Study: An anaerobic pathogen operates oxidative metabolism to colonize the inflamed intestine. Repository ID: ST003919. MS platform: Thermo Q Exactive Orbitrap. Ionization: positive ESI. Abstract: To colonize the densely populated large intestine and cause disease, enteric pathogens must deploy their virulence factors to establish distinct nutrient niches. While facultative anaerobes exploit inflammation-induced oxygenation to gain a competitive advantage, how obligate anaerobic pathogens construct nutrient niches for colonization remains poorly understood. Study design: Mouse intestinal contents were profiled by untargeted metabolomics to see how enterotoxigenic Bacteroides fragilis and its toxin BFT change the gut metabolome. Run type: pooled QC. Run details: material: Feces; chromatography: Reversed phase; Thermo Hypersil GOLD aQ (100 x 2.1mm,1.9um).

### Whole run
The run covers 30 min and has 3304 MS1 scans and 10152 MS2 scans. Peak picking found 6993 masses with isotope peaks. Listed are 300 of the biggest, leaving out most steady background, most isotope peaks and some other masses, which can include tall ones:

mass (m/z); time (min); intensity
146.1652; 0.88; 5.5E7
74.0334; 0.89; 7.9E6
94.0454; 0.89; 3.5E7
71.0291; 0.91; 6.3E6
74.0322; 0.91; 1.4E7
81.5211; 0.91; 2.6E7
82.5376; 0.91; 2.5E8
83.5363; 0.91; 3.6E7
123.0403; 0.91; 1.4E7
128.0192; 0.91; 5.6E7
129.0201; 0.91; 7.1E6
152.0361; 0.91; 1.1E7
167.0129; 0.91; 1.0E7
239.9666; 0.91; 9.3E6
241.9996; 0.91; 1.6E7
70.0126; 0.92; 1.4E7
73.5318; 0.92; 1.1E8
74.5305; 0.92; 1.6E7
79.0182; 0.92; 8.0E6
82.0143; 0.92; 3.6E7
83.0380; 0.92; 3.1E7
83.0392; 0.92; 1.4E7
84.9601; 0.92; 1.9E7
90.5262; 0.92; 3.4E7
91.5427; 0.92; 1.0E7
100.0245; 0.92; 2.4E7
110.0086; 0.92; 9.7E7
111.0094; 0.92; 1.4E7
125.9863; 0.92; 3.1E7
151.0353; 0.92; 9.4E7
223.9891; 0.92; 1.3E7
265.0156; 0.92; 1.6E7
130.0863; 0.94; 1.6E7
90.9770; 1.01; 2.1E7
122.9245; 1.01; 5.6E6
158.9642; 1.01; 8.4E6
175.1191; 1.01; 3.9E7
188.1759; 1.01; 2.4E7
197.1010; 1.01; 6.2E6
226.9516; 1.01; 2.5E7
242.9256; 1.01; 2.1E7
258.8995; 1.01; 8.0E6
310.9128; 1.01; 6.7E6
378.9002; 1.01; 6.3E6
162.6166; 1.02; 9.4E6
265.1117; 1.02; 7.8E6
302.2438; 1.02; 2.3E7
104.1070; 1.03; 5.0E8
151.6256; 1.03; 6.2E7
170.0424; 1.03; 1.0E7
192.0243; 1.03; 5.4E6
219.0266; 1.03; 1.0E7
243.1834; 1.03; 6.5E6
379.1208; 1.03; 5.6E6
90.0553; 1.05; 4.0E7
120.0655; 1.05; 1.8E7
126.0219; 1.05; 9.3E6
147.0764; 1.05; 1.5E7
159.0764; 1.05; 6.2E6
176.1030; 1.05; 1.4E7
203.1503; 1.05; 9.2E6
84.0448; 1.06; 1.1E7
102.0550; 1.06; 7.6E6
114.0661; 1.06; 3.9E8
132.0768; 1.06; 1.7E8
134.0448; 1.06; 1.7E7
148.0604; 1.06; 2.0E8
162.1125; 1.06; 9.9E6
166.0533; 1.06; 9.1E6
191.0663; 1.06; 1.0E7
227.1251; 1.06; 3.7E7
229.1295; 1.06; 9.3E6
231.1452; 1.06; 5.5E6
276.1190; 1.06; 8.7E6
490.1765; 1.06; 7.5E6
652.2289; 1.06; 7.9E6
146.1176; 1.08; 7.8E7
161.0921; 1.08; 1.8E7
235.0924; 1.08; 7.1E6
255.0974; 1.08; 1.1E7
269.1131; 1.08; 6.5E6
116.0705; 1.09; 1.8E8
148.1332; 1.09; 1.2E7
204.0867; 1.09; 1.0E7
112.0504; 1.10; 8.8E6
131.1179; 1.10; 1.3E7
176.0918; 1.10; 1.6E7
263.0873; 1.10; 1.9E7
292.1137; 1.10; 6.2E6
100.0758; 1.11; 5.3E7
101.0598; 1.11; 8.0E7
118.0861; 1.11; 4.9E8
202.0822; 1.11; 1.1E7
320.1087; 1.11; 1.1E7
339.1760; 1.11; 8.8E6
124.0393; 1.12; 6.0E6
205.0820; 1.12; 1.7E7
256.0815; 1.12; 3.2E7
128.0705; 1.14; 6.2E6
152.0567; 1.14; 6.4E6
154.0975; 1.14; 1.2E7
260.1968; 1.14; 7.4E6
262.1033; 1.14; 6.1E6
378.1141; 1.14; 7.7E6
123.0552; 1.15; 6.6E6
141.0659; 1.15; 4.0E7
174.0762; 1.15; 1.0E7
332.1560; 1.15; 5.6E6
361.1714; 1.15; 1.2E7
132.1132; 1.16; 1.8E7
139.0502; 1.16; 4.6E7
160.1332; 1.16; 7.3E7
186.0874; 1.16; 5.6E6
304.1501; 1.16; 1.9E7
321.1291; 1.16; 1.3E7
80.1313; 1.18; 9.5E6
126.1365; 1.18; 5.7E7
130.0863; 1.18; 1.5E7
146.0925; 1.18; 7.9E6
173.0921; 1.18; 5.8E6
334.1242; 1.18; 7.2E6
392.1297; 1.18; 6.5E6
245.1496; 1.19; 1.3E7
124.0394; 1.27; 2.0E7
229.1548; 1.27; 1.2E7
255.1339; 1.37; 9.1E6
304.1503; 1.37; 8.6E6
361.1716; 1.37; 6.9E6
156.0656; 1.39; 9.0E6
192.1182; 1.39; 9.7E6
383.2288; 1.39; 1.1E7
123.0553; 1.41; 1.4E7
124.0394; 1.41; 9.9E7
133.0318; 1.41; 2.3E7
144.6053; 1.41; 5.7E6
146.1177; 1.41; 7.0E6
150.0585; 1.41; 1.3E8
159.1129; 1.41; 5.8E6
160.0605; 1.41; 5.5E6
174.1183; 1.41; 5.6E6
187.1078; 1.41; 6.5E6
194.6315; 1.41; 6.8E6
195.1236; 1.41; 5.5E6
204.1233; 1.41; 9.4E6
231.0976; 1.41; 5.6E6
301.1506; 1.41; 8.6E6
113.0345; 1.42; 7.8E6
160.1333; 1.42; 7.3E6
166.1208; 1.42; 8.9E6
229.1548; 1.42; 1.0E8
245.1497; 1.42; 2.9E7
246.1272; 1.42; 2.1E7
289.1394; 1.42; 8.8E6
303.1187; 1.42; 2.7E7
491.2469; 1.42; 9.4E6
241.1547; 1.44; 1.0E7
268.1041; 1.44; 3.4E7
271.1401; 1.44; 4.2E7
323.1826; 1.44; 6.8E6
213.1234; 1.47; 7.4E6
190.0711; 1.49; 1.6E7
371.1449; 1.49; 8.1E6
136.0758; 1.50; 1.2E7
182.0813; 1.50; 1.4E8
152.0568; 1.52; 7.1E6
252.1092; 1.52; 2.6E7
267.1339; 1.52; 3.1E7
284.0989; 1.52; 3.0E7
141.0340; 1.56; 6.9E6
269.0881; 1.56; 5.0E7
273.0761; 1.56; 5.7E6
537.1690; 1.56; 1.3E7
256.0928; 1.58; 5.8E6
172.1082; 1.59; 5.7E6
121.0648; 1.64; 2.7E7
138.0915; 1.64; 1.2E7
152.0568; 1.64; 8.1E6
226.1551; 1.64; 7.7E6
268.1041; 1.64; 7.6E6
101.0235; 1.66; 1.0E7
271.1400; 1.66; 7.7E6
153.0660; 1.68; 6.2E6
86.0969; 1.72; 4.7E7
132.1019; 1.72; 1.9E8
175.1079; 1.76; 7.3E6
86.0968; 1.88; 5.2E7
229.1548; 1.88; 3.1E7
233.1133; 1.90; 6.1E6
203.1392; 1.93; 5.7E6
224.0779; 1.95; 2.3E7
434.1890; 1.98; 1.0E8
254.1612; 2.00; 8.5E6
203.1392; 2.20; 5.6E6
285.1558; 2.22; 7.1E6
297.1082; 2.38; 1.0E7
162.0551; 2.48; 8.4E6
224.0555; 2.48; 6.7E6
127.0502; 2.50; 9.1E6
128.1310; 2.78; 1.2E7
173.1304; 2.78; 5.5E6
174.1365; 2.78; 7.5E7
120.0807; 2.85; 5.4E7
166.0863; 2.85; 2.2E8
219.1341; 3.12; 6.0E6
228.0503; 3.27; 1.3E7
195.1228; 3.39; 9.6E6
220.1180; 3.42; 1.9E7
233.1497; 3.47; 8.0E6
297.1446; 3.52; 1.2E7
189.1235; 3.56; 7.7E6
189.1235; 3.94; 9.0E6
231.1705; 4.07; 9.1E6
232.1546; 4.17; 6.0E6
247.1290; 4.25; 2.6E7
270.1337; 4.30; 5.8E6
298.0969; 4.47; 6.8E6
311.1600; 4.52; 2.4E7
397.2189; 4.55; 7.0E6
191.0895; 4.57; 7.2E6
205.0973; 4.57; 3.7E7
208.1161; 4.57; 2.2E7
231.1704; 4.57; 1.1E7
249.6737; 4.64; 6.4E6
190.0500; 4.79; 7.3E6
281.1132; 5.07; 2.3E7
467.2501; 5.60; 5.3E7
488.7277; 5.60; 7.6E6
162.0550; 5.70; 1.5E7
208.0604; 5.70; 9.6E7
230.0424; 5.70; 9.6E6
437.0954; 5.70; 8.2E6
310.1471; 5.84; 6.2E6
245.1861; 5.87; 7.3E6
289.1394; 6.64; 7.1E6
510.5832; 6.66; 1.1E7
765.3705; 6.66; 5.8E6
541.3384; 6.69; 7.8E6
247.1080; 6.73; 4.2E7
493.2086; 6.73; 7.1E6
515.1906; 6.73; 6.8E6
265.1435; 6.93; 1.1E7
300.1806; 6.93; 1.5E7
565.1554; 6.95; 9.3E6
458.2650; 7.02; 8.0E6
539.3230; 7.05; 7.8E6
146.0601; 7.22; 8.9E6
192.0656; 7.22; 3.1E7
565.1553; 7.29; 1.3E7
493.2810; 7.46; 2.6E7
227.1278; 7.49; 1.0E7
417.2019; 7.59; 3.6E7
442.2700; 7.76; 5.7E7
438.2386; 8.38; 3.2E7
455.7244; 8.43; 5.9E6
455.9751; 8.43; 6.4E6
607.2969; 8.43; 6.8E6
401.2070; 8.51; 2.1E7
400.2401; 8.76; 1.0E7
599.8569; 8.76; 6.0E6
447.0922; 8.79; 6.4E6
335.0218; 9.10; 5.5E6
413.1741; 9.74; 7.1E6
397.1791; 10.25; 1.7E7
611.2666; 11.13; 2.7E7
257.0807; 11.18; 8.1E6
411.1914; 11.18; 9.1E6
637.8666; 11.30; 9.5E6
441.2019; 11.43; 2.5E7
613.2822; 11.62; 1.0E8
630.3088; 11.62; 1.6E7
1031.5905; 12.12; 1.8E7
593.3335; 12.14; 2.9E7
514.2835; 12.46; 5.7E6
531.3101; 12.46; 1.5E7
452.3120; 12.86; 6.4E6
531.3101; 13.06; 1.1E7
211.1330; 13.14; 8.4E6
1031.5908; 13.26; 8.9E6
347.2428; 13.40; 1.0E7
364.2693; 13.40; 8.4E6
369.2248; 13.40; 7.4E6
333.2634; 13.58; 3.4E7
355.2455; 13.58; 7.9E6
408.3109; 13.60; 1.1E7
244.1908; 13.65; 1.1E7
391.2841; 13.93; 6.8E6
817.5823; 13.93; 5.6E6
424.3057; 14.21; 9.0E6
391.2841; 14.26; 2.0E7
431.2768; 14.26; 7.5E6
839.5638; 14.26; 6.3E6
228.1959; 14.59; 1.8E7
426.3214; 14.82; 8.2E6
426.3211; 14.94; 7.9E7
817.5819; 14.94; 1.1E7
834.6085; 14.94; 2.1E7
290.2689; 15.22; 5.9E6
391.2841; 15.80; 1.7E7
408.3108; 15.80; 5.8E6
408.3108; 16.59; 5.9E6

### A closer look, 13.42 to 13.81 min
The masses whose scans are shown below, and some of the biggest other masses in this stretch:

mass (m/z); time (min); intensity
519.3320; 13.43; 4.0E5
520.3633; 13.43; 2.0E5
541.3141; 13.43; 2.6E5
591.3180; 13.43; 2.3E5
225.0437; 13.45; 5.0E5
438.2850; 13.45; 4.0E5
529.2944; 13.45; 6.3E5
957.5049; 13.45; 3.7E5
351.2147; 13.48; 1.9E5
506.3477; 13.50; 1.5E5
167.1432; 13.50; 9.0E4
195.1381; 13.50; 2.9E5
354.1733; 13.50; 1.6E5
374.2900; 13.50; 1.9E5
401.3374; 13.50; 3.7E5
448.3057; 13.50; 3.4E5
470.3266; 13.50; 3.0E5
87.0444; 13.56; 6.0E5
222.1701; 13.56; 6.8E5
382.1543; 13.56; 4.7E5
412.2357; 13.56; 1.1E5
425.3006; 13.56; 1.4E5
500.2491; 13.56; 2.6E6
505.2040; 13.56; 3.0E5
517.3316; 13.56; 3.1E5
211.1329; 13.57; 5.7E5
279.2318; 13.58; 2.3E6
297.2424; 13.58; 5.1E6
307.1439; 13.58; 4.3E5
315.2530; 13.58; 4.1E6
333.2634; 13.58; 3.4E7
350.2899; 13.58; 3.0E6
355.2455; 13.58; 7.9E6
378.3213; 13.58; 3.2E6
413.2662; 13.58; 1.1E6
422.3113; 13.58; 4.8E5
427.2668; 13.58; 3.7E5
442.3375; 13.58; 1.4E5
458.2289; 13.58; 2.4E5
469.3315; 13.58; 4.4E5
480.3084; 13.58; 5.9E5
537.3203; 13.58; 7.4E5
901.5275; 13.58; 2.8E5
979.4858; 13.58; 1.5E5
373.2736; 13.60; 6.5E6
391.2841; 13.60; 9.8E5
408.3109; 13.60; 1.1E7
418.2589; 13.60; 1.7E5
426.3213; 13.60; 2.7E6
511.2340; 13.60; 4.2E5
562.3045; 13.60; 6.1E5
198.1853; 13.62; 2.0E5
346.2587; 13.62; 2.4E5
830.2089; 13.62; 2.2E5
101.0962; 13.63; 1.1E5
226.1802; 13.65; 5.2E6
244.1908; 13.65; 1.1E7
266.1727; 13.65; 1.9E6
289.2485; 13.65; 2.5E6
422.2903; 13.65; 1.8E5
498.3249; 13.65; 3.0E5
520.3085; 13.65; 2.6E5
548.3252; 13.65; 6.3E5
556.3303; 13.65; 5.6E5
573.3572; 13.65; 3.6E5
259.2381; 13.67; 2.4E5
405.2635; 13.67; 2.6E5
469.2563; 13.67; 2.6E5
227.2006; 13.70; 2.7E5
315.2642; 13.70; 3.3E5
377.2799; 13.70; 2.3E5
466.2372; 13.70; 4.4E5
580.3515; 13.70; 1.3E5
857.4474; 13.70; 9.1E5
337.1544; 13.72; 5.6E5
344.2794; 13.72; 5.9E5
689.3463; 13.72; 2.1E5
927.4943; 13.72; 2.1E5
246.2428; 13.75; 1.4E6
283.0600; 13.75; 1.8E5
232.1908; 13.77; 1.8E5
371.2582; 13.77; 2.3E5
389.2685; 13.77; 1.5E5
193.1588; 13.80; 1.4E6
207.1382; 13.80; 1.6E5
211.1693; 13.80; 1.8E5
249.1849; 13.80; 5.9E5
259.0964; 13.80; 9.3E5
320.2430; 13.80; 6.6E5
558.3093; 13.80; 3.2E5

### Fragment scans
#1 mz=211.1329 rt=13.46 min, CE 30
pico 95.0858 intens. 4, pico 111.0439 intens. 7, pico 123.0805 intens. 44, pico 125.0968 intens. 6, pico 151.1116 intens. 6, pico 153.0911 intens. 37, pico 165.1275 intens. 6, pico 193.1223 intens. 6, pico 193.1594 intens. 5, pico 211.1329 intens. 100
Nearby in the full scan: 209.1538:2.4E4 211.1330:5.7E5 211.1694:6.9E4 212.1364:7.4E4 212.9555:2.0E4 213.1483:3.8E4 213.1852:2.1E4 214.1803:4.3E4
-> Ion formula C12H19O3+; adduct and structure open. (p = 1.00).
Peak assignments: 95.0858 C7H11+ | 111.0439 C6H7O2+ | 123.0805 C8H11O+ (loss of C4H8O2) | 125.0968 C8H13O+ (loss of C4H6O2) | 151.1116 C10H15O+ (loss of C2H4O2) | 153.0911 C9H13O2+ (loss of C3H6O) | 165.1275 C11H17O+ (loss of CH2O2) | 193.1223 C12H17O2+ (loss of H2O) | 211.1329 precursor

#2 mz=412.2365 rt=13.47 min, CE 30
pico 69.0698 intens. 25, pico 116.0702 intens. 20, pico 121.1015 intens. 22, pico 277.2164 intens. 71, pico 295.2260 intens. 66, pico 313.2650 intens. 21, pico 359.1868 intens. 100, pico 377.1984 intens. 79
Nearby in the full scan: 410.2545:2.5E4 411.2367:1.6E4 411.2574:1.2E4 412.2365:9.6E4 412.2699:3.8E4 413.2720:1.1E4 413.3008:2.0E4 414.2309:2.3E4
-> Best ion formula, uncertain: C18H38NO7S+. A better scan would help confirm this.

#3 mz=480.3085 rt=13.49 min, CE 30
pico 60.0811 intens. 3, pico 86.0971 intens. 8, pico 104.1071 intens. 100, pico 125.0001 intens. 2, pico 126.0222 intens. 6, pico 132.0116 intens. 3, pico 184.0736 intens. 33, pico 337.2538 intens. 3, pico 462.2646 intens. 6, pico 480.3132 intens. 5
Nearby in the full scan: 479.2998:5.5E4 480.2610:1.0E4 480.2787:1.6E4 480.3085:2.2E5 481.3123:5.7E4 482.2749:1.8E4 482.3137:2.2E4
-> Fragments are those of a lysophosphatidylcholine. Mass fits LPC 15:1, C23H46NO7P, as [M+H]+. Double-bond position and branching are not determined.
Peak assignments: 86.0971 C5H12N+ | 104.1071 C5H14NO+ | 184.0736 C5H15NO4P+ | 480.3132 precursor

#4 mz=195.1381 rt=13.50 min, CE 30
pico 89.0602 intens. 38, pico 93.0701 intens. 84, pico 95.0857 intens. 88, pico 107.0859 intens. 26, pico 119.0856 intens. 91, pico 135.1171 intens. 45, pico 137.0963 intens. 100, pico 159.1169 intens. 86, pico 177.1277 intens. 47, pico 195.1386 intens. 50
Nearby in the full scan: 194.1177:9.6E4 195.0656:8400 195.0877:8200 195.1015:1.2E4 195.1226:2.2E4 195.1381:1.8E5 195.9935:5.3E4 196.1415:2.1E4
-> Ion formula C12H19O2+; adduct and structure open. (p = 1.00).
Peak assignments: 93.0701 C7H9+ | 95.0857 C7H11+ | 107.0859 C8H11+ (loss of C4H8O2) | 119.0856 C9H11+ (loss of C3H8O2) | 135.1171 C10H15+ (loss of C2H4O2) | 137.0963 C9H13O+ (loss of C3H6O) | 159.1169 C12H15+ (loss of 2 H2O) | 177.1277 C12H17O+ (loss of H2O) | 195.1386 precursor

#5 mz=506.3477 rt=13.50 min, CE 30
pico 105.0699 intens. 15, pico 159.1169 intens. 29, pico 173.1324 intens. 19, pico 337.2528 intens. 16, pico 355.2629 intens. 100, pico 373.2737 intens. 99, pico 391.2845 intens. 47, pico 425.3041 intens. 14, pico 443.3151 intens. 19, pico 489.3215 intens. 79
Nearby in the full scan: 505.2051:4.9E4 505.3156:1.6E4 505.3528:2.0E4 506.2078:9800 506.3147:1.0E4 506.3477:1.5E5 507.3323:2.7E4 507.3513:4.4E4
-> C29H48NO6+; most likely C29H44O6 as [M+NH4]+. No structure assigned. (p = 0.94).
Peak assignments: 105.0699 C8H9+ | 159.1169 C12H15+ | 173.1324 C13H17+ | 355.2629 C24H35O2+ | 373.2737 C24H37O3+ | 391.2845 C24H39O4+ | 425.3041 C28H41O3+ | 443.3151 C28H43O4+ (loss of CH5NO2) | 489.3215 C29H45O6+ (loss of NH3)

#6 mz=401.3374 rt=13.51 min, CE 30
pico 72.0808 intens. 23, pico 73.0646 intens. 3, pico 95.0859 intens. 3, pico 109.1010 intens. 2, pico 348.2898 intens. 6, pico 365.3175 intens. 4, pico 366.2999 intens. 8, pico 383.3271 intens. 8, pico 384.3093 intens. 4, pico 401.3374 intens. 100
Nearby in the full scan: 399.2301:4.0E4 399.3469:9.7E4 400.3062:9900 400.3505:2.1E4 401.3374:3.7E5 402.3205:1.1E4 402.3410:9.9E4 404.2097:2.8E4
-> C22H45N2O4+; most likely C22H44N2O4 as [M+H]+. No structure assigned. (p = 0.96).
Peak assignments: 72.0808 C4H10N+ | 73.0646 C4H9O+ | 95.0859 C7H11+ | 109.1010 C8H13+ | 348.2898 C22H38NO2+ (loss of 2 H2O + NH3) | 365.3175 C22H41N2O2+ (loss of 2 H2O) | 366.2999 C22H40NO3+ (loss of H2O + NH3) | 383.3271 C22H43N2O3+ (loss of H2O) | 401.3374 precursor

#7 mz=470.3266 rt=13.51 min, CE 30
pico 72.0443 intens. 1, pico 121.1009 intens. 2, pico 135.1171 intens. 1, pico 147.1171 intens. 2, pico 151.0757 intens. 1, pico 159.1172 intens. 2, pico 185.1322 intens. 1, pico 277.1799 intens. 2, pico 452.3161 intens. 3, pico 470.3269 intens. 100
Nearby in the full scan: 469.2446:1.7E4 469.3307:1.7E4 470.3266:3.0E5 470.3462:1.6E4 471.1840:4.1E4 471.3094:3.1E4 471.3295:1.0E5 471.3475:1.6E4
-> Ion formula C29H44NO4+; adduct and structure open. (p = 0.99).
Peak assignments: 72.0443 C3H6NO+ | 121.1009 C9H13+ | 135.1171 C10H15+ | 147.1171 C11H15+ | 151.0757 C9H11O2+ | 159.1172 C12H15+ | 185.1322 C14H17+ | 277.1799 C17H25O3+ | 452.3161 C29H42NO3+ (loss of H2O) | 470.3269 precursor

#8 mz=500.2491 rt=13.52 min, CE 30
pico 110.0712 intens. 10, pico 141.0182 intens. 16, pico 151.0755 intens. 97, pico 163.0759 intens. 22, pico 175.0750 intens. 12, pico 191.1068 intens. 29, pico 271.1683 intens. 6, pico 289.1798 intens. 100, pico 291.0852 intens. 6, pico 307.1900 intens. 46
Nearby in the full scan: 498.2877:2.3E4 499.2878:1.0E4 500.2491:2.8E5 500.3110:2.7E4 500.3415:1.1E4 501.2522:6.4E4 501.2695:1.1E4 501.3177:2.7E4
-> C24H38NO10+; most likely C24H34O10 as [M+NH4]+. No structure assigned. (p = 0.96).
Peak assignments: 141.0182 C6H5O4+ | 151.0755 C9H11O2+ | 163.0759 C10H11O2+ | 175.0750 C11H11O2+ | 191.1068 C12H15O2+ | 289.1798 C18H25O3+ | 307.1900 C18H27O4+

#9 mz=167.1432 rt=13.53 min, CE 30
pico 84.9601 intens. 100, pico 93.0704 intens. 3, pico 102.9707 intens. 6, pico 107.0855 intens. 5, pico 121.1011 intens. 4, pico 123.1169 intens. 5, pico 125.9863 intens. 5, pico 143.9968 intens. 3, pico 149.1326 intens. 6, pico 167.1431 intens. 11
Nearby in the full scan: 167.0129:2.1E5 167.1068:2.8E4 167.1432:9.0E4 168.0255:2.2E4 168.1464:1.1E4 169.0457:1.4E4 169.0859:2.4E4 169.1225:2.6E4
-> Ion formula C11H19O+; adduct and structure open. Some main peaks are unassigned, so the spectrum may be mixed. The spectrum may be mixed.

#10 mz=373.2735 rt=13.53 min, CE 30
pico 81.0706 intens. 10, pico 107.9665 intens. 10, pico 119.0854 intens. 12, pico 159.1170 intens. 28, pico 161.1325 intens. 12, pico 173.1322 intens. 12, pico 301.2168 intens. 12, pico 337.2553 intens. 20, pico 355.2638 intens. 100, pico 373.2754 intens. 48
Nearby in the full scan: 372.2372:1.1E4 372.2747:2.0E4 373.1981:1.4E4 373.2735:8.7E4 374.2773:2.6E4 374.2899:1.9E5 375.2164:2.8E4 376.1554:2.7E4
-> Ion formula C24H37O3+; adduct and structure open. (p = 0.99).
Peak assignments: 81.0706 C6H9+ | 119.0854 C9H11+ | 159.1170 C12H15+ | 161.1325 C12H17+ | 173.1322 C13H17+ | 301.2168 C20H29O2+ (loss of C4H8O) | 355.2638 C24H35O2+ (loss of H2O) | 373.2754 precursor

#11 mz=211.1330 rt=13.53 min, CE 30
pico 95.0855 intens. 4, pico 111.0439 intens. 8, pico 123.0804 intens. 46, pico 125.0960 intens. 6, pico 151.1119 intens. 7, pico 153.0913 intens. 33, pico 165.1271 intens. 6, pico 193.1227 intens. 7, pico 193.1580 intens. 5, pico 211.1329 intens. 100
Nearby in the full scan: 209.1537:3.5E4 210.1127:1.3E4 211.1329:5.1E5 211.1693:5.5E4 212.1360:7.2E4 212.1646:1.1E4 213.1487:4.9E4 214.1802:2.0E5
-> Ion formula C12H19O3+; adduct and structure open. (p = 1.00).
Peak assignments: 95.0855 C7H11+ | 111.0439 C6H7O2+ | 123.0804 C8H11O+ (loss of C4H8O2) | 125.0960 C8H13O+ (loss of C4H6O2) | 151.1119 C10H15O+ (loss of C2H4O2) | 153.0913 C9H13O2+ (loss of C3H6O) | 165.1271 C11H17O+ (loss of CH2O2) | 193.1227 C12H17O2+ (loss of H2O) | 211.1329 precursor

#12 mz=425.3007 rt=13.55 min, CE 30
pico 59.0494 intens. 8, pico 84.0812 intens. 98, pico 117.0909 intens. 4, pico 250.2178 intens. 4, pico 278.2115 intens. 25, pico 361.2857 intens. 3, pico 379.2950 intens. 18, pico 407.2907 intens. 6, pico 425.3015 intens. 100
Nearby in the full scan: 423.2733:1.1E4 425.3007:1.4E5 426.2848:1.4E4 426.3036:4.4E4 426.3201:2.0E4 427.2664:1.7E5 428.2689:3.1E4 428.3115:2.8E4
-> Ion formula C23H41N2O5+; adduct and structure open. (p = 0.99).
Peak assignments: 59.0494 C3H7O+ | 84.0812 C5H10N+ | 278.2115 C17H28NO2+ | 379.2950 C22H39N2O3+ (loss of CH2O2) | 407.2907 C23H39N2O4+ (loss of H2O) | 425.3015 precursor

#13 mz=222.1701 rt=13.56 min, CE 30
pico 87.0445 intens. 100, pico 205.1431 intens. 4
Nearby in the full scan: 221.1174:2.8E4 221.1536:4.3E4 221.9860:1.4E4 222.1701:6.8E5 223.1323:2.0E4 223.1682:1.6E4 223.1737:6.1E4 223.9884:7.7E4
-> Ion formula C10H24NO4+; adduct and structure open. (p = 0.98).
Peak assignments: 87.0445 C4H7O2+

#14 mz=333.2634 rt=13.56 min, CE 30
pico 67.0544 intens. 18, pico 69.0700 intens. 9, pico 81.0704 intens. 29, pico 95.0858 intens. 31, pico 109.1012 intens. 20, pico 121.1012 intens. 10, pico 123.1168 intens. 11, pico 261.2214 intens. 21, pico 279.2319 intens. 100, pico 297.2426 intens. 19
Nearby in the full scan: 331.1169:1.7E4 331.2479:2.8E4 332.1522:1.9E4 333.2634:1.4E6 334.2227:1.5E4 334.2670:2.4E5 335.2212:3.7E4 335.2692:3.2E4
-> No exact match. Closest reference: 13,14-dihydro Prostaglandin F1-alpha, CCCCCC(O)CCC1C(O)CC(O)C1CCCCCCC(=O)O ([M+H]+ 359.2792), shifted by -26.0157 (-C2H2). So [M+H]+ of C18H36O5. Reads as C2H2 fewer. Treat the relationship as a lead only.
Peak assignments: 67.0544 C5H7+ | 69.0700 C5H9+ | 81.0704 C6H9+ | 95.0858 C7H11+ | 109.1012 C8H13+ | 121.1012 C9H13+ | 123.1168 C9H15+ | 261.2214 C18H29O+ | 279.2319 C18H31O2+ (loss of 3 H2O) | 297.2426 C18H33O3+ (loss of 2 H2O)

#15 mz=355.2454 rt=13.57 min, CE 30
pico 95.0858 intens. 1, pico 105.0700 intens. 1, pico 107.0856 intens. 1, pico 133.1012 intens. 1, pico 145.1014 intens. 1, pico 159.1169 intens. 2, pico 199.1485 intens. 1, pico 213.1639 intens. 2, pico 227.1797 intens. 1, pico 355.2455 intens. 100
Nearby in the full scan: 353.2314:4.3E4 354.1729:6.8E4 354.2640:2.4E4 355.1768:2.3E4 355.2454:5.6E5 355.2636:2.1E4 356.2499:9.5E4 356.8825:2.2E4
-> Comes out with scan 14, and the two masses fit one molecule, C18H36O5, as [M+H]+ there and [M+Na]+ here. That would make the ion C18H36NaO5+.
Peak assignments: 95.0858 C7H11+ | 105.0700 C8H9+ | 107.0856 C8H11+ | 133.1012 C10H13+ | 145.1014 C11H13+ | 159.1169 C12H15+ | 199.1485 C15H19+ | 213.1639 C16H21+ | 227.1797 C17H23+ | 355.2455 precursor

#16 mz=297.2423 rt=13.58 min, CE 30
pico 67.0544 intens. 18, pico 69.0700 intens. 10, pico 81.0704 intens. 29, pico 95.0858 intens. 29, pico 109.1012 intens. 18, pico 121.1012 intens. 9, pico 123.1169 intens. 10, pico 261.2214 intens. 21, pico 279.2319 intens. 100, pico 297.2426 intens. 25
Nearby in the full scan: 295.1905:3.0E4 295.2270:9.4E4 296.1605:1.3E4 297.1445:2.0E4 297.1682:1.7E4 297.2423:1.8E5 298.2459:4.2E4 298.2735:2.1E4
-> Elutes with scan 14, and together they fit one molecule, C18H36O5, as [M+H]+ there and [M+H-2H2O]+ here. The ion is then C18H33O3+.
Peak assignments: 67.0544 C5H7+ | 69.0700 C5H9+ | 81.0704 C6H9+ | 95.0858 C7H11+ | 109.1012 C8H13+ | 121.1012 C9H13+ | 123.1169 C9H15+ | 261.2214 C18H29O+ (loss of 2 H2O) | 279.2319 C18H31O2+ (loss of H2O) | 297.2426 precursor

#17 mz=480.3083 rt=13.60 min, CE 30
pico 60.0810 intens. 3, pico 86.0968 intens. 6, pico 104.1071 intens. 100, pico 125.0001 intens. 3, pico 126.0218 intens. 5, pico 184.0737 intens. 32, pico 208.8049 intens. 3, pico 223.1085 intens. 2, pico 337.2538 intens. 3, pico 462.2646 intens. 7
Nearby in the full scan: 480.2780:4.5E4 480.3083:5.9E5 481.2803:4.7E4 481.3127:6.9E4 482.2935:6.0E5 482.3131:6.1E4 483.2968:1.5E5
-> Level 3: LPC 15:1 | C23H46NO7P | [M+H]+.
Peak assignments: 86.0968 C5H12N+ | 104.1071 C5H14NO+ | 184.0737 C5H15NO4P+

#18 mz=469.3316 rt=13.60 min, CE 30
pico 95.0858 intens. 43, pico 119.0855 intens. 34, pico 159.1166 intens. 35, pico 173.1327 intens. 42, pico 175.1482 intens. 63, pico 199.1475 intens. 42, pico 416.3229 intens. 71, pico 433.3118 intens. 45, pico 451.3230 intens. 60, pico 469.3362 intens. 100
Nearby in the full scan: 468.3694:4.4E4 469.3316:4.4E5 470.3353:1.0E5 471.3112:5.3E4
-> Mass differences fit 2 H2O to 433.3118. Small ions: 173.1327 C13H17+, 159.1166 C12H15+, 119.0855 C9H11+, 95.0858 C7H11+.

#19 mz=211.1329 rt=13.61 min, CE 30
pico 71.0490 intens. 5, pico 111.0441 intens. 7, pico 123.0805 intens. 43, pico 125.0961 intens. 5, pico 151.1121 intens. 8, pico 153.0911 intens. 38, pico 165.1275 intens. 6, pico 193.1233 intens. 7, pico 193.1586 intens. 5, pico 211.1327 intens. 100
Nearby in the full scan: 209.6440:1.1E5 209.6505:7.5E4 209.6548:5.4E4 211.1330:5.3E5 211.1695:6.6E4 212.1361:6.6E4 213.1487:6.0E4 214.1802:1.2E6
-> Ion formula C12H19O3+; adduct and structure open. (p = 1.00).
Peak assignments: 71.0490 C4H7O+ | 111.0441 C6H7O2+ | 123.0805 C8H11O+ (loss of C4H8O2) | 125.0961 C8H13O+ (loss of C4H6O2) | 151.1121 C10H15O+ (loss of C2H4O2) | 153.0911 C9H13O2+ (loss of C3H6O) | 165.1275 C11H17O+ (loss of CH2O2) | 193.1233 C12H17O2+ (loss of H2O) | 211.1327 precursor

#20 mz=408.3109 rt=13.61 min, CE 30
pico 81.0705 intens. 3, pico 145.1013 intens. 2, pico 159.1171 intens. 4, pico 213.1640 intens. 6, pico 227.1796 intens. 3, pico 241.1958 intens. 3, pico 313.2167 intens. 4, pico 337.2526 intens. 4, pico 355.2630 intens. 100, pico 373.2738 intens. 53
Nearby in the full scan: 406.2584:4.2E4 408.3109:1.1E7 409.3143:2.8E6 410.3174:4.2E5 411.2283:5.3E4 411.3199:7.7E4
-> Ion formula C24H42NO4+; adduct and structure open. (p = 1.00). Class: Steroids and steroid derivatives.
Peak assignments: 213.1640 C16H21+ | 313.2167 C21H29O2+ | 337.2526 C24H33O+ | 355.2630 C24H35O2+ (loss of 2 H2O + NH3) | 373.2738 C24H37O3+ (loss of H2O + NH3)

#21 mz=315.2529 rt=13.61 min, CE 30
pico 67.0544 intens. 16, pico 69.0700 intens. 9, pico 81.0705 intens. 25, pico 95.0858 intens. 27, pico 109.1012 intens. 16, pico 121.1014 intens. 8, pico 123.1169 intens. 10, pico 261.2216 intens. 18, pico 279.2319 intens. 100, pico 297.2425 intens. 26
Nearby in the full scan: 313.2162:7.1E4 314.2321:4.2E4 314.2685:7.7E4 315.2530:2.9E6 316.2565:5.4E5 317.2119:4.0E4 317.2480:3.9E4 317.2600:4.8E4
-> Comes out with scan 14, and the two masses fit one molecule, C18H36O5, as [M+H]+ there and [M+H-H2O]+ here. So this ion is probably C18H35O4+.
Peak assignments: 67.0544 C5H7+ | 69.0700 C5H9+ | 81.0705 C6H9+ | 95.0858 C7H11+ | 109.1012 C8H13+ | 121.1014 C9H13+ | 123.1169 C9H15+ | 261.2216 C18H29O+ (loss of 3 H2O) | 279.2319 C18H31O2+ (loss of 2 H2O) | 297.2425 C18H33O3+ (loss of H2O)

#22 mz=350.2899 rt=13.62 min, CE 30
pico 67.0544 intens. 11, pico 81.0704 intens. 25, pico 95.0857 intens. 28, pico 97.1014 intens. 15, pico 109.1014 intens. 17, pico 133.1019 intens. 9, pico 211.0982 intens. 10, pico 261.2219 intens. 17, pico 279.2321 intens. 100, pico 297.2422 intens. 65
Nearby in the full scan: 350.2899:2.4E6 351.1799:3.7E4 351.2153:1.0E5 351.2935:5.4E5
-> Comes out with scan 14, and the two masses fit one molecule, C18H36O5, as [M+H]+ there and [M+NH4]+ here. The ion is then C18H40NO5+.
Peak assignments: 67.0544 C5H7+ | 81.0704 C6H9+ | 95.0857 C7H11+ | 97.1014 C7H13+ | 109.1014 C8H13+ | 133.1019 C10H13+ | 261.2219 C18H29O+ | 279.2321 C18H31O2+ | 297.2422 C18H33O3+ (loss of 2 H2O + NH3)
Candidates for C18H36O5 [M+NH4]+, with the chance of each: Isophloionolic acid, O=C(O)CCCCCCCC(O)C(O)CCCCCCCCO (0.19) | none of these (0.81)

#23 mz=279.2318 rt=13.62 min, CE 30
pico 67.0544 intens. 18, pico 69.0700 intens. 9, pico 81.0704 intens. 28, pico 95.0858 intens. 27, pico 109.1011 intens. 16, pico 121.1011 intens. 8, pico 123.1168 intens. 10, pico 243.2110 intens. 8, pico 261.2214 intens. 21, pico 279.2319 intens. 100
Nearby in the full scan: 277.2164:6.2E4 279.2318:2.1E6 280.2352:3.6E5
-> Appears at about the same time as scan 14, whose fragments include this mass, so it may be a piece formed before the scan. From this scan alone: Ion formula C18H31O2+; adduct and structure open. (p = 1.00). Class: Fatty Acyls. Possibly formed in the source.
Peak assignments: 67.0544 C5H7+ | 69.0700 C5H9+ | 81.0704 C6H9+ | 95.0858 C7H11+ | 109.1011 C8H13+ | 121.1011 C9H13+ | 123.1168 C9H15+ | 243.2110 C18H27+ (loss of 2 H2O) | 261.2214 C18H29O+ (loss of H2O) | 279.2319 precursor

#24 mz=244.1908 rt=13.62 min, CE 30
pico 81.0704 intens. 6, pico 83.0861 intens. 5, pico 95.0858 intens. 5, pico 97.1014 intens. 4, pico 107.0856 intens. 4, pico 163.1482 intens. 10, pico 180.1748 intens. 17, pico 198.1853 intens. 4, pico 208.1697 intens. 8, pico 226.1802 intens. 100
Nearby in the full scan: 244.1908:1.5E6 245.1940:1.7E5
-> Ion formula C13H26NO3+; adduct and structure open. (p = 1.00).
Peak assignments: 81.0704 C6H9+ | 83.0861 C6H11+ | 95.0858 C7H11+ | 163.1482 C12H19+ | 180.1748 C12H22N+ (loss of CH2O2 + H2O) | 208.1697 C13H22NO+ (loss of 2 H2O) | 226.1802 C13H24NO2+ (loss of H2O)

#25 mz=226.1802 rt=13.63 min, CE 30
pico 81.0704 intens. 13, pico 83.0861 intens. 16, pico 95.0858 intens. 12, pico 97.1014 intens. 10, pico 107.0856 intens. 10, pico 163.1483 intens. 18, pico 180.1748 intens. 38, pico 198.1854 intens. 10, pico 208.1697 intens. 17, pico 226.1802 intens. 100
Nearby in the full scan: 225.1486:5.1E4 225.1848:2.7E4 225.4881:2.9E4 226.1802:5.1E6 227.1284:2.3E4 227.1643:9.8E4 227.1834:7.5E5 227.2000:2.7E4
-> Comes out with scan 24, and the two masses fit one molecule, C13H25NO3, as [M+H]+ there and [M+H-H2O]+ here. So this ion is probably C13H24NO2+.
Peak assignments: 81.0704 C6H9+ | 83.0861 C6H11+ | 95.0858 C7H11+ | 97.1014 C7H13+ | 107.0856 C8H11+ | 163.1483 C12H19+ (loss of CH5NO2) | 180.1748 C12H22N+ (loss of CH2O2) | 226.1802 precursor

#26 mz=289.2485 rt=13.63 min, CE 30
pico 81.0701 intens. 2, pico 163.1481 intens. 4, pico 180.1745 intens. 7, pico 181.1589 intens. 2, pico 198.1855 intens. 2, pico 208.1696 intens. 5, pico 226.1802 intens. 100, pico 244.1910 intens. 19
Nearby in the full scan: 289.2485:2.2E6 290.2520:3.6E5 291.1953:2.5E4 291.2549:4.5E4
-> Best ion formula, uncertain: C15H33N2O3+. (p = 0.61).
Peak assignments: 163.1481 C12H19+ | 180.1745 C12H22N+ | 208.1696 C13H22NO+ | 226.1802 C13H24NO2+ | 244.1910 C13H26NO3+ (loss of C2H7N)

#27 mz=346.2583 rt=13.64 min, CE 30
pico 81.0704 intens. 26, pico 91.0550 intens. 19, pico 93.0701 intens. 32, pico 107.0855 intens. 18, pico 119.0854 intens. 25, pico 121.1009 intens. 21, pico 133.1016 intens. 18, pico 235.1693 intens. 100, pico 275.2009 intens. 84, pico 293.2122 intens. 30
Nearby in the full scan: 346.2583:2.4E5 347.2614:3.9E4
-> C18H36NO5+; most likely C18H32O5 as [M+NH4]+. No structure assigned. (p = 0.92).
Peak assignments: 81.0704 C6H9+ | 91.0550 C7H7+ | 93.0701 C7H9+ | 107.0855 C8H11+ | 119.0854 C9H11+ | 121.1009 C9H13+ | 133.1016 C10H13+ | 235.1693 C15H23O2+ | 275.2009 C18H27O2+ | 293.2122 C18H29O3+ (loss of 2 H2O + NH3)

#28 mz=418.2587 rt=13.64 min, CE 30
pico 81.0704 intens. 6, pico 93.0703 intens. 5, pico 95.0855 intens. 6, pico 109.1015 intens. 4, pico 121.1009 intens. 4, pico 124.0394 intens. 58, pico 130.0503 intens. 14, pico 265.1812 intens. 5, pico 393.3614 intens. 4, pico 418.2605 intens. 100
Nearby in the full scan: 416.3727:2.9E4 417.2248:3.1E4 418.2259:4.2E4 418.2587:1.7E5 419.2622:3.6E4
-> The ion is best explained as C24H36NO5+.
Peak assignments: 81.0704 C6H9+ | 93.0703 C7H9+ | 95.0855 C7H11+ | 109.1015 C8H13+ | 121.1009 C9H13+ | 124.0394 C6H6NO2+ | 130.0503 C5H8NO3+ | 418.2605 precursor

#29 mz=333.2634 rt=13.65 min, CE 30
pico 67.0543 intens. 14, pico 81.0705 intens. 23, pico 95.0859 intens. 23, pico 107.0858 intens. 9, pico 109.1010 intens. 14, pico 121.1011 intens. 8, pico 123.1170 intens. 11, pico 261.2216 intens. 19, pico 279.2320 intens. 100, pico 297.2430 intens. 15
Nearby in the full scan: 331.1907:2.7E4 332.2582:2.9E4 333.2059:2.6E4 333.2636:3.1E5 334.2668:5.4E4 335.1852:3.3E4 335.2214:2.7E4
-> C18H37O5+; most likely C18H36O5 as [M+H]+. No structure assigned. (p = 0.97). Class: Fatty Acyls.
Peak assignments: 67.0543 C5H7+ | 81.0705 C6H9+ | 95.0859 C7H11+ | 107.0858 C8H11+ | 109.1010 C8H13+ | 121.1011 C9H13+ | 123.1170 C9H15+ | 261.2216 C18H29O+ | 279.2320 C18H31O2+ (loss of 3 H2O) | 297.2430 C18H33O3+ (loss of 2 H2O)

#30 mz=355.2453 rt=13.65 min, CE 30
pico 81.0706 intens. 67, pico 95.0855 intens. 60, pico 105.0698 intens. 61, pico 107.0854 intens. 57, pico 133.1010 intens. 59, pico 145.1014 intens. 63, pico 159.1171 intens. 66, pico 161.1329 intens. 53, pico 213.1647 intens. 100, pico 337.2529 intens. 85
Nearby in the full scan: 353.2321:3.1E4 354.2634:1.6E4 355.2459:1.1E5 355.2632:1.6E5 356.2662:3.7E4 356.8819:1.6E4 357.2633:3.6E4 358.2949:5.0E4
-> Appears at about the same time as scan 14, and the two masses fit one molecule, C18H36O5, as [M+H]+ there and [M+Na]+ here. That would make the ion C18H36NaO5+.
Peak assignments: 81.0706 C6H9+ | 95.0855 C7H11+ | 105.0698 C8H9+ | 107.0854 C8H11+ | 133.1010 C10H13+ | 145.1014 C11H13+ | 159.1171 C12H15+ | 161.1329 C12H17+ | 213.1647 C16H21+

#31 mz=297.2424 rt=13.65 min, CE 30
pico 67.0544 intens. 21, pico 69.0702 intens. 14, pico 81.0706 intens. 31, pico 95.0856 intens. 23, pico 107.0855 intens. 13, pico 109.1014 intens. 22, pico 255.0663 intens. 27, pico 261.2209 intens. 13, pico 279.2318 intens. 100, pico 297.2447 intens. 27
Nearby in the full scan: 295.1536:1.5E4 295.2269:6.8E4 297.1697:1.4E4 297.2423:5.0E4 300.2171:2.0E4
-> Elutes with scan 14, and the two masses fit one molecule, C18H36O5, as [M+H]+ there and [M+H-2H2O]+ here. The ion is then C18H33O3+.
Peak assignments: 67.0544 C5H7+ | 69.0702 C5H9+ | 81.0706 C6H9+ | 95.0856 C7H11+ | 107.0855 C8H11+ | 109.1014 C8H13+ | 261.2209 C18H29O+ (loss of 2 H2O) | 279.2318 C18H31O2+ (loss of H2O) | 297.2447 precursor

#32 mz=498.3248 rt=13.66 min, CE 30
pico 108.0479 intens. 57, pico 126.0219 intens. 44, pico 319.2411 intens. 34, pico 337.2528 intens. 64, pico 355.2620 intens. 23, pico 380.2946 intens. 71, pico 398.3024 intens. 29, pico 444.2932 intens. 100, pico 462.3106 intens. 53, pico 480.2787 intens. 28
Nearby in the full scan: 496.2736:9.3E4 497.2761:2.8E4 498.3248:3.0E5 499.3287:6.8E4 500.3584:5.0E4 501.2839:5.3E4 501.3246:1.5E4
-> Tentatively CC(CCC(=O)NCCS(C)=O)C1CCC2C3C(O)CC4CC(O)CCC4(C)C3CC(O)C12C (C27H47NO5S, [M+H]+). (p = 0.52). Class: Steroids and steroid derivatives.
Peak assignments: 108.0479 C3H10NOS+ | 126.0219 C2H8NO3S+ | 337.2528 C24H33O+ | 380.2946 C26H38NO+ | 444.2932 C27H42NO2S+ (loss of 3 H2O)
Candidates for C27H47NO5S [M+H]+, with the chance of each: CC(CCC(=O)NCCS(C)=O)C1CCC2C3C(O)CC4CC(O)CCC4(C)C3CC(O)C12C (0.52) | none of these (0.48)

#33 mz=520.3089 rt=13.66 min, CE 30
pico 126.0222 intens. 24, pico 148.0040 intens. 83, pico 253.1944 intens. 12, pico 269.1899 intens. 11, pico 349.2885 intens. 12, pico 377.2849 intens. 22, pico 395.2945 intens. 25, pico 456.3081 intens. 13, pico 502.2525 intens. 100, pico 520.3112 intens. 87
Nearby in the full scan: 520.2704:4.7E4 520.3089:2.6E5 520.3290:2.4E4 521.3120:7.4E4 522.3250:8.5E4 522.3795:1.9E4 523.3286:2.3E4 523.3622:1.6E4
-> Appears at about the same time as scan 32, and the two masses fit one molecule, C27H47NO5S, as [M+H]+ there and [M+Na]+ here. Going by this scan only: No annotation.

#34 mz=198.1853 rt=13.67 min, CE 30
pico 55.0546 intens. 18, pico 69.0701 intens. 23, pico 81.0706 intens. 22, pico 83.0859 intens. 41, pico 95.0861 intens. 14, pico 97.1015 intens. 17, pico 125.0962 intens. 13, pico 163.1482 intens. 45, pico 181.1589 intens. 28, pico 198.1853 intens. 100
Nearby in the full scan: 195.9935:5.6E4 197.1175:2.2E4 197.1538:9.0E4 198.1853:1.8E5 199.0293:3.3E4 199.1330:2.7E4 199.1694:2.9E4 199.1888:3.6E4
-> Ion formula C12H24NO+; adduct and structure open. (p = 1.00).
Peak assignments: 55.0546 C4H7+ | 69.0701 C5H9+ | 81.0706 C6H9+ | 83.0859 C6H11+ | 95.0861 C7H11+ | 97.1015 C7H13+ | 125.0962 C8H13O+ (loss of C4H11N) | 163.1482 C12H19+ (loss of H2O + NH3) | 181.1589 C12H21O+ (loss of NH3) | 198.1853 precursor

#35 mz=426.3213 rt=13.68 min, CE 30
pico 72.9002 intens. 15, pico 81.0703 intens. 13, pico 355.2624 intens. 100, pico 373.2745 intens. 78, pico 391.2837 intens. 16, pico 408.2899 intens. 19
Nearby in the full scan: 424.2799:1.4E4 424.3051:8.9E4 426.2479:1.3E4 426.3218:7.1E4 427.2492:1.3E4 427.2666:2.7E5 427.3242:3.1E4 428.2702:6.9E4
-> cholic acid, CC(CCC(=O)O)C1CCC2C3C(O)CC4CC(O)CCC4(C)C3CC(O)C12C or a close isomer (C24H40O5, [M+NH4]+). (p = 0.94). Class: Steroids and steroid derivatives.
Peak assignments: 81.0703 C6H9+ | 355.2624 C24H35O2+ | 373.2745 C24H37O3+ (loss of 2 H2O + NH3) | 391.2837 C24H39O4+ (loss of H2O + NH3)
Candidates for C24H40O5 [M+NH4]+, with the chance of each: cholic acid, CC(CCC(=O)O)C1CCC2C3C(O)CC4CC(O)CCC4(C)C3CC(O)C12C (0.36) | avicholic acid, CC(CCC(=O)O)C1C(O)CC2C3C(O)CC4CC(O)CCC4(C)C3CCC21C (0.04) | none of these (0.60)

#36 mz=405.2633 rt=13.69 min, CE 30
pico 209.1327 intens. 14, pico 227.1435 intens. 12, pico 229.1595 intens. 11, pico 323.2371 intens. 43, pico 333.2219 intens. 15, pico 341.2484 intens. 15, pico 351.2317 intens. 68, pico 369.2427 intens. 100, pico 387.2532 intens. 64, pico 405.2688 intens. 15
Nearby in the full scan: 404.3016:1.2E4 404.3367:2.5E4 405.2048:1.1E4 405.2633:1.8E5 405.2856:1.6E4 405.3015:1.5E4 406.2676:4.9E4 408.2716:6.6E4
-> C24H36O5, [M+H]+: 3a-7,12-diketo-cholanic-acid or an isomer (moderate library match). CC(CCC(=O)O)C1CCC2C3C(=O)CC4CC(O)CCC4(C)C3CC(=O)C12C The isomer CC(CCC(=O)O)C1CCC2C3C(=O)C(=O)C4CC(O)CCC4(C)C3CCC12C fits about as well. Compound class: Lipids and lipid-like molecules > Steroids and steroid derivatives.
Peak assignments: 323.2371 C23H31O+ | 333.2219 C24H29O+ | 341.2484 C23H33O2+ (loss of CH2O2 + H2O) | 351.2317 C24H31O2+ (loss of 3 H2O) | 369.2427 C24H33O3+ (loss of 2 H2O) | 387.2532 C24H35O4+ (loss of H2O)

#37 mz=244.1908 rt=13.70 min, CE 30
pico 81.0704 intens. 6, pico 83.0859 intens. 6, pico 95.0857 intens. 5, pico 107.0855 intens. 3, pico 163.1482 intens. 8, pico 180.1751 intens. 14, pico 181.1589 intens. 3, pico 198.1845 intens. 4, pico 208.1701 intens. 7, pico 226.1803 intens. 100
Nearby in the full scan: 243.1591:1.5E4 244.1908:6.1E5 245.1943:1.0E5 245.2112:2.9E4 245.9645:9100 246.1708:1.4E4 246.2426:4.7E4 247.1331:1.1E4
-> Ion formula C13H26NO3+; adduct and structure open. (p = 1.00). Class: Fatty Acyls.
Peak assignments: 81.0704 C6H9+ | 83.0859 C6H11+ | 95.0857 C7H11+ | 163.1482 C12H19+ | 180.1751 C12H22N+ (loss of CH2O2 + H2O) | 198.1845 C12H24NO+ (loss of CH2O2) | 208.1701 C13H22NO+ (loss of 2 H2O) | 226.1803 C13H24NO2+ (loss of H2O)

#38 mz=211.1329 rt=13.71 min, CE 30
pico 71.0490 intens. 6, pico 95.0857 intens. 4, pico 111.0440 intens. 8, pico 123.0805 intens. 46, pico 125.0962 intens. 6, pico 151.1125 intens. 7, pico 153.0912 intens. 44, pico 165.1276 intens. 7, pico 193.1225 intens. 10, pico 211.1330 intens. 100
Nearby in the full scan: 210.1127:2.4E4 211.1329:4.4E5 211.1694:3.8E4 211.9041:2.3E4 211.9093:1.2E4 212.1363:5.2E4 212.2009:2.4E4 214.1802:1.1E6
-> Ion formula C12H19O3+; adduct and structure open. (p = 1.00).
Peak assignments: 71.0490 C4H7O+ | 95.0857 C7H11+ | 111.0440 C6H7O2+ | 123.0805 C8H11O+ (loss of C4H8O2) | 125.0962 C8H13O+ (loss of C4H6O2) | 151.1125 C10H15O+ (loss of C2H4O2) | 153.0912 C9H13O2+ (loss of C3H6O) | 165.1276 C11H17O+ (loss of CH2O2) | 193.1225 C12H17O2+ (loss of H2O) | 211.1330 precursor

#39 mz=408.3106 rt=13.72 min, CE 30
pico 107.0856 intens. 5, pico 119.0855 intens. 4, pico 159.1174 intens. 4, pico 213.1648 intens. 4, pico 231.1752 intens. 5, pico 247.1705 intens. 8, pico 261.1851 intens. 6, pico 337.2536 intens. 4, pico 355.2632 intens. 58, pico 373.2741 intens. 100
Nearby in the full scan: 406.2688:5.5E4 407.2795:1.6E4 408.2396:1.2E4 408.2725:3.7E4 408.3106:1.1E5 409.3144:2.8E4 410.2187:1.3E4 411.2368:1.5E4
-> Ion formula C24H42NO4+; adduct and structure open. (p = 1.00). Class: Steroids and steroid derivatives.
Peak assignments: 107.0856 C8H11+ | 231.1752 C16H23O+ | 261.1851 C17H25O2+ | 337.2536 C24H33O+ | 355.2632 C24H35O2+ (loss of 2 H2O + NH3) | 373.2741 C24H37O3+ (loss of H2O + NH3)

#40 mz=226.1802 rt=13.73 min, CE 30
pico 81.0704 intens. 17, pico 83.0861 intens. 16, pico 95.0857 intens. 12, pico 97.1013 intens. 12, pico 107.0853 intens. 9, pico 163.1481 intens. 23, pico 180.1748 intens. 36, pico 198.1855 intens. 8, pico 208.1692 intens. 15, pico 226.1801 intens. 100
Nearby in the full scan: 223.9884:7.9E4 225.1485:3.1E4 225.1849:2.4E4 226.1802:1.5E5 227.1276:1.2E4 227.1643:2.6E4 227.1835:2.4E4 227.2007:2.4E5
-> Comes out with scan 24, and together they fit one molecule, C13H25NO3, as [M+H]+ there and [M+H-H2O]+ here. The ion is then C13H24NO2+.
Peak assignments: 81.0704 C6H9+ | 83.0861 C6H11+ | 95.0857 C7H11+ | 97.1013 C7H13+ | 107.0853 C8H11+ | 163.1481 C12H19+ (loss of CH5NO2) | 180.1748 C12H22N+ (loss of CH2O2) | 226.1801 precursor

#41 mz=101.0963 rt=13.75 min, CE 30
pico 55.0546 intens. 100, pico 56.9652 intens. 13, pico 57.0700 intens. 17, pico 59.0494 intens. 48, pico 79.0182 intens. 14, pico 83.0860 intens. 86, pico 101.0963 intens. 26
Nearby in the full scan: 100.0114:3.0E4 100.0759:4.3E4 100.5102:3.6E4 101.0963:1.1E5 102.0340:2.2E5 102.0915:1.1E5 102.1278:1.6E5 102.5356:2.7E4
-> C6H13O+; most likely C6H12O as [M+H]+. No structure assigned. (p = 0.88).
Peak assignments: 55.0546 C4H7+ (loss of C2H6O) | 57.0700 C4H9+ (loss of C2H4O) | 59.0494 C3H7O+ (loss of C3H6) | 83.0860 C6H11+ (loss of H2O) | 101.0963 precursor
Candidates for C6H12O [M+H]+, with the chance of each: Ethyl isopropyl ketone, CCC(=O)C(C)C (0.12) | Methyl isobutyl ketone, CC(=O)CC(C)C (0.03) | none of these (0.85)

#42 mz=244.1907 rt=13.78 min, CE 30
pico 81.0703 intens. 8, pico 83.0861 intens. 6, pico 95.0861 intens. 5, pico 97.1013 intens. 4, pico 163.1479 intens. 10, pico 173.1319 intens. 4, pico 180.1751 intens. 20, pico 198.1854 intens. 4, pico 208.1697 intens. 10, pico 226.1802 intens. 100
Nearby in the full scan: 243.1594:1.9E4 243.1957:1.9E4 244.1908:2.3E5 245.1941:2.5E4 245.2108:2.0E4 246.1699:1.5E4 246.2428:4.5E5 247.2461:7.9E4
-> C13H26NO3+; most likely C13H25NO3 as [M+H]+. No structure assigned. (p = 0.97). Class: Fatty Acyls.
Peak assignments: 81.0703 C6H9+ | 83.0861 C6H11+ | 95.0861 C7H11+ | 97.1013 C7H13+ | 163.1479 C12H19+ | 180.1751 C12H22N+ (loss of CH2O2 + H2O) | 208.1697 C13H22NO+ (loss of 2 H2O) | 226.1802 C13H24NO2+ (loss of H2O)
Candidates for C13H25NO3 [M+H]+, with the chance of each: 13-amino-13-oxotridecanoic acid, NC(=O)CCCCCCCCCCCC(=O)O (in silico) (0.21) | none of these (0.79)

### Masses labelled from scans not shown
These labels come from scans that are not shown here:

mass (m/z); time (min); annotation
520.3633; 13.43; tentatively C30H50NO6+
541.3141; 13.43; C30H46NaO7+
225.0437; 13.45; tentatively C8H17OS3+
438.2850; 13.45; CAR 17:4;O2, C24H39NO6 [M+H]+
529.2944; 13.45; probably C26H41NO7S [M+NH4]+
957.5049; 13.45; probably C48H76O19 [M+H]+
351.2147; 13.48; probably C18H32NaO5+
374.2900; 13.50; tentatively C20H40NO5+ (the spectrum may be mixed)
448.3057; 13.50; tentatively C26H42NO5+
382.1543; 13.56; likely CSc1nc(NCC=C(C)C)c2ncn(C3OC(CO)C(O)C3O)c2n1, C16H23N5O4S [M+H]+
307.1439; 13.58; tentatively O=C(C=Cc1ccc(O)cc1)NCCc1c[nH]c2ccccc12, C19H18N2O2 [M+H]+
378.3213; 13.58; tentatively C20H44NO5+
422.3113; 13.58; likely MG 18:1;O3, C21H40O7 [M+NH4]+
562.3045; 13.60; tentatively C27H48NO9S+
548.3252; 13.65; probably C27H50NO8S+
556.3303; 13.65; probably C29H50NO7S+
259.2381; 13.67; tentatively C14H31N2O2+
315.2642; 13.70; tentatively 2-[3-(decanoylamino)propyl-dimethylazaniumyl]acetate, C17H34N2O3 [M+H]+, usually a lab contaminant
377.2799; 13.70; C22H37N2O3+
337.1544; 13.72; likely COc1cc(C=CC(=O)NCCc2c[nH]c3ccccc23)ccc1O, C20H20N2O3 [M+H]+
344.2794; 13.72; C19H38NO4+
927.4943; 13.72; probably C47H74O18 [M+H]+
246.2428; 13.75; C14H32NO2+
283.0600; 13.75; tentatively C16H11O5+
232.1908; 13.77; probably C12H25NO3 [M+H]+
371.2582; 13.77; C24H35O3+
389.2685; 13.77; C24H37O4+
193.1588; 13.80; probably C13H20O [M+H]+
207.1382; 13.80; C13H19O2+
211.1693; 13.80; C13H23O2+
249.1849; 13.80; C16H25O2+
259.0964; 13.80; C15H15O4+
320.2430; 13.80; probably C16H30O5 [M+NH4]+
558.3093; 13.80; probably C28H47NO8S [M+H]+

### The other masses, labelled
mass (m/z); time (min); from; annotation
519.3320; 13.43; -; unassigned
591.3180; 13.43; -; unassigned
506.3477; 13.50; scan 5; probably C29H44O6 [M+NH4]+
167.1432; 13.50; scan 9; probably C11H19O+ (the spectrum may be mixed)
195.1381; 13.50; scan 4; C12H19O2+
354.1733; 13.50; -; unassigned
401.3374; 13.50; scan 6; probably C22H44N2O4 [M+H]+
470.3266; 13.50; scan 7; C29H44NO4+
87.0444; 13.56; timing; probably an in-source fragment of the molecule that gives 222.1701 (C10H24NO4+)
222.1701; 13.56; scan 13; C10H24NO4+
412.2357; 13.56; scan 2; tentatively C18H38NO7S+
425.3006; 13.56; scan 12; C23H41N2O5+
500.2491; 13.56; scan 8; probably C24H34O10 [M+NH4]+
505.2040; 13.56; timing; probably [M+Na]+ of the molecule that gives 500.2491 (C24H34O10)
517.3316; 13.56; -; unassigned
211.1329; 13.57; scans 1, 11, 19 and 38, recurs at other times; C12H19O3+ (perhaps background, or a peak's tail)
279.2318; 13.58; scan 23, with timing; C18H31O2+, probably an in-source fragment of the molecule that gives 333.2634 (C18H36O5)
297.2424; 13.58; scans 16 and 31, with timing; probably [M+H-2H2O]+ of the molecule that gives 333.2634 (C18H36O5)
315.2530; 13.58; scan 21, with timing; probably [M+H-H2O]+ of the molecule that gives 333.2634 (C18H36O5)
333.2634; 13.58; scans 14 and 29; probably C18H36O5 [M+H]+
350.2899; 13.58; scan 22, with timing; probably [M+NH4]+ of the molecule that gives 333.2634 (C18H36O5)
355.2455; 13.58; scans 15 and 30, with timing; probably [M+Na]+ of the molecule that gives 333.2634 (C18H36O5)
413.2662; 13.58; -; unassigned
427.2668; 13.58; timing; probably [M+Na]+ of the molecule that gives 422.3113 (likely MG 18:1;O3)
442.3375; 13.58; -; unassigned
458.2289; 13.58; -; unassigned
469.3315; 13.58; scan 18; unassigned
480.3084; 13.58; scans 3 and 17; LPC 15:1, C23H46NO7P [M+H]+
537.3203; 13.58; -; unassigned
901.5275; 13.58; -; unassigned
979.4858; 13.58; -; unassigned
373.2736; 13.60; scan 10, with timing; probably [M+H-2H2O]+ of the molecule that gives 426.3213 (cholic acid or an isomer)
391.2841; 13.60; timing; probably [M+H-H2O]+ of the molecule that gives 426.3213 (cholic acid or an isomer)
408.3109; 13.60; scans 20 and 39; C24H42NO4+
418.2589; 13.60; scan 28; C24H36NO5+
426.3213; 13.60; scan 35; cholic acid or an isomer, C24H40O5 [M+NH4]+
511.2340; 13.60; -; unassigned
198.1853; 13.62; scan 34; C12H24NO+
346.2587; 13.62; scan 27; probably C18H32O5 [M+NH4]+
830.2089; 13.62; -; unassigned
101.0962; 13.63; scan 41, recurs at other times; probably C6H12O [M+H]+ (perhaps background, or a peak's tail)
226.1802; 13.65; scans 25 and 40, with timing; probably [M+H-H2O]+ of the molecule that gives 244.1908 (C13H25NO3)
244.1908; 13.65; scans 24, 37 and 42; probably C13H25NO3 [M+H]+
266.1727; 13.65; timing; probably [M+Na]+ of the molecule that gives 244.1908 (C13H25NO3)
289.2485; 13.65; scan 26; tentatively C15H33N2O3+
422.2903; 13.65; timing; probably [M+NH4]+ of the molecule that gives 405.2635 (tentatively 3a-7,12-diketo-cholanic-acid or an isomer)
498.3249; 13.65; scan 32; tentatively CC(CCC(=O)NCCS(C)=O)C1CCC2C3C(O)CC4CC(O)CCC4(C)C3CC(O)C12C, C27H47NO5S [M+H]+
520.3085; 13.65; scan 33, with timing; probably [M+Na]+ of the molecule that gives 498.3249 (C27H47NO5S)
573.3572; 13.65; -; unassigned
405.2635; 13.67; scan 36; tentatively 3a-7,12-diketo-cholanic-acid or an isomer, C24H36O5 [M+H]+
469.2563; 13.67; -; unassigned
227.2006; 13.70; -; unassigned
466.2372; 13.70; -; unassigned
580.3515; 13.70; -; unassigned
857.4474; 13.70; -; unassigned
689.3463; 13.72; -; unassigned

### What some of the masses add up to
- At 13.56 min, 2 masses probably come from one molecule, C24H34O10: 500.2491 [M+NH4]+ and 505.2040 [M+Na]+.
- At 13.58 min, 2 masses probably come from one molecule, likely MG 18:1;O3 (C21H40O7): 422.3113 [M+NH4]+ and 427.2668 [M+Na]+.
- At 13.58 min, 6 masses probably come from one molecule, C18H36O5: 333.2634 [M+H]+, 355.2455 [M+Na]+, 350.2899 [M+NH4]+, 315.2530 [M+H-H2O]+, 297.2424 [M+H-2H2O]+ and 279.2318 fragment.
- At 13.60 min, 3 masses probably come from one molecule, cholic acid or an isomer (C24H40O5): 426.3213 [M+NH4]+, 391.2841 [M+H-H2O]+ and 373.2736 [M+H-2H2O]+.
- At 13.65 min, 2 masses probably come from one molecule, tentatively CC(CCC(=O)NCCS(C)=O)C1CCC2C3C(O)CC4CC(O)CCC4(C)C3CC(O)C12C (C27H47NO5S): 498.3249 [M+H]+ and 520.3085 [M+Na]+.
- At 13.65 min, 3 masses probably come from one molecule, C13H25NO3: 244.1908 [M+H]+, 266.1727 [M+Na]+ and 226.1802 [M+H-H2O]+.
- At 13.67 min, 2 masses probably come from one molecule, tentatively 3a-7,12-diketo-cholanic-acid or an isomer (C24H36O5): 405.2635 [M+H]+ and 422.2903 [M+NH4]+.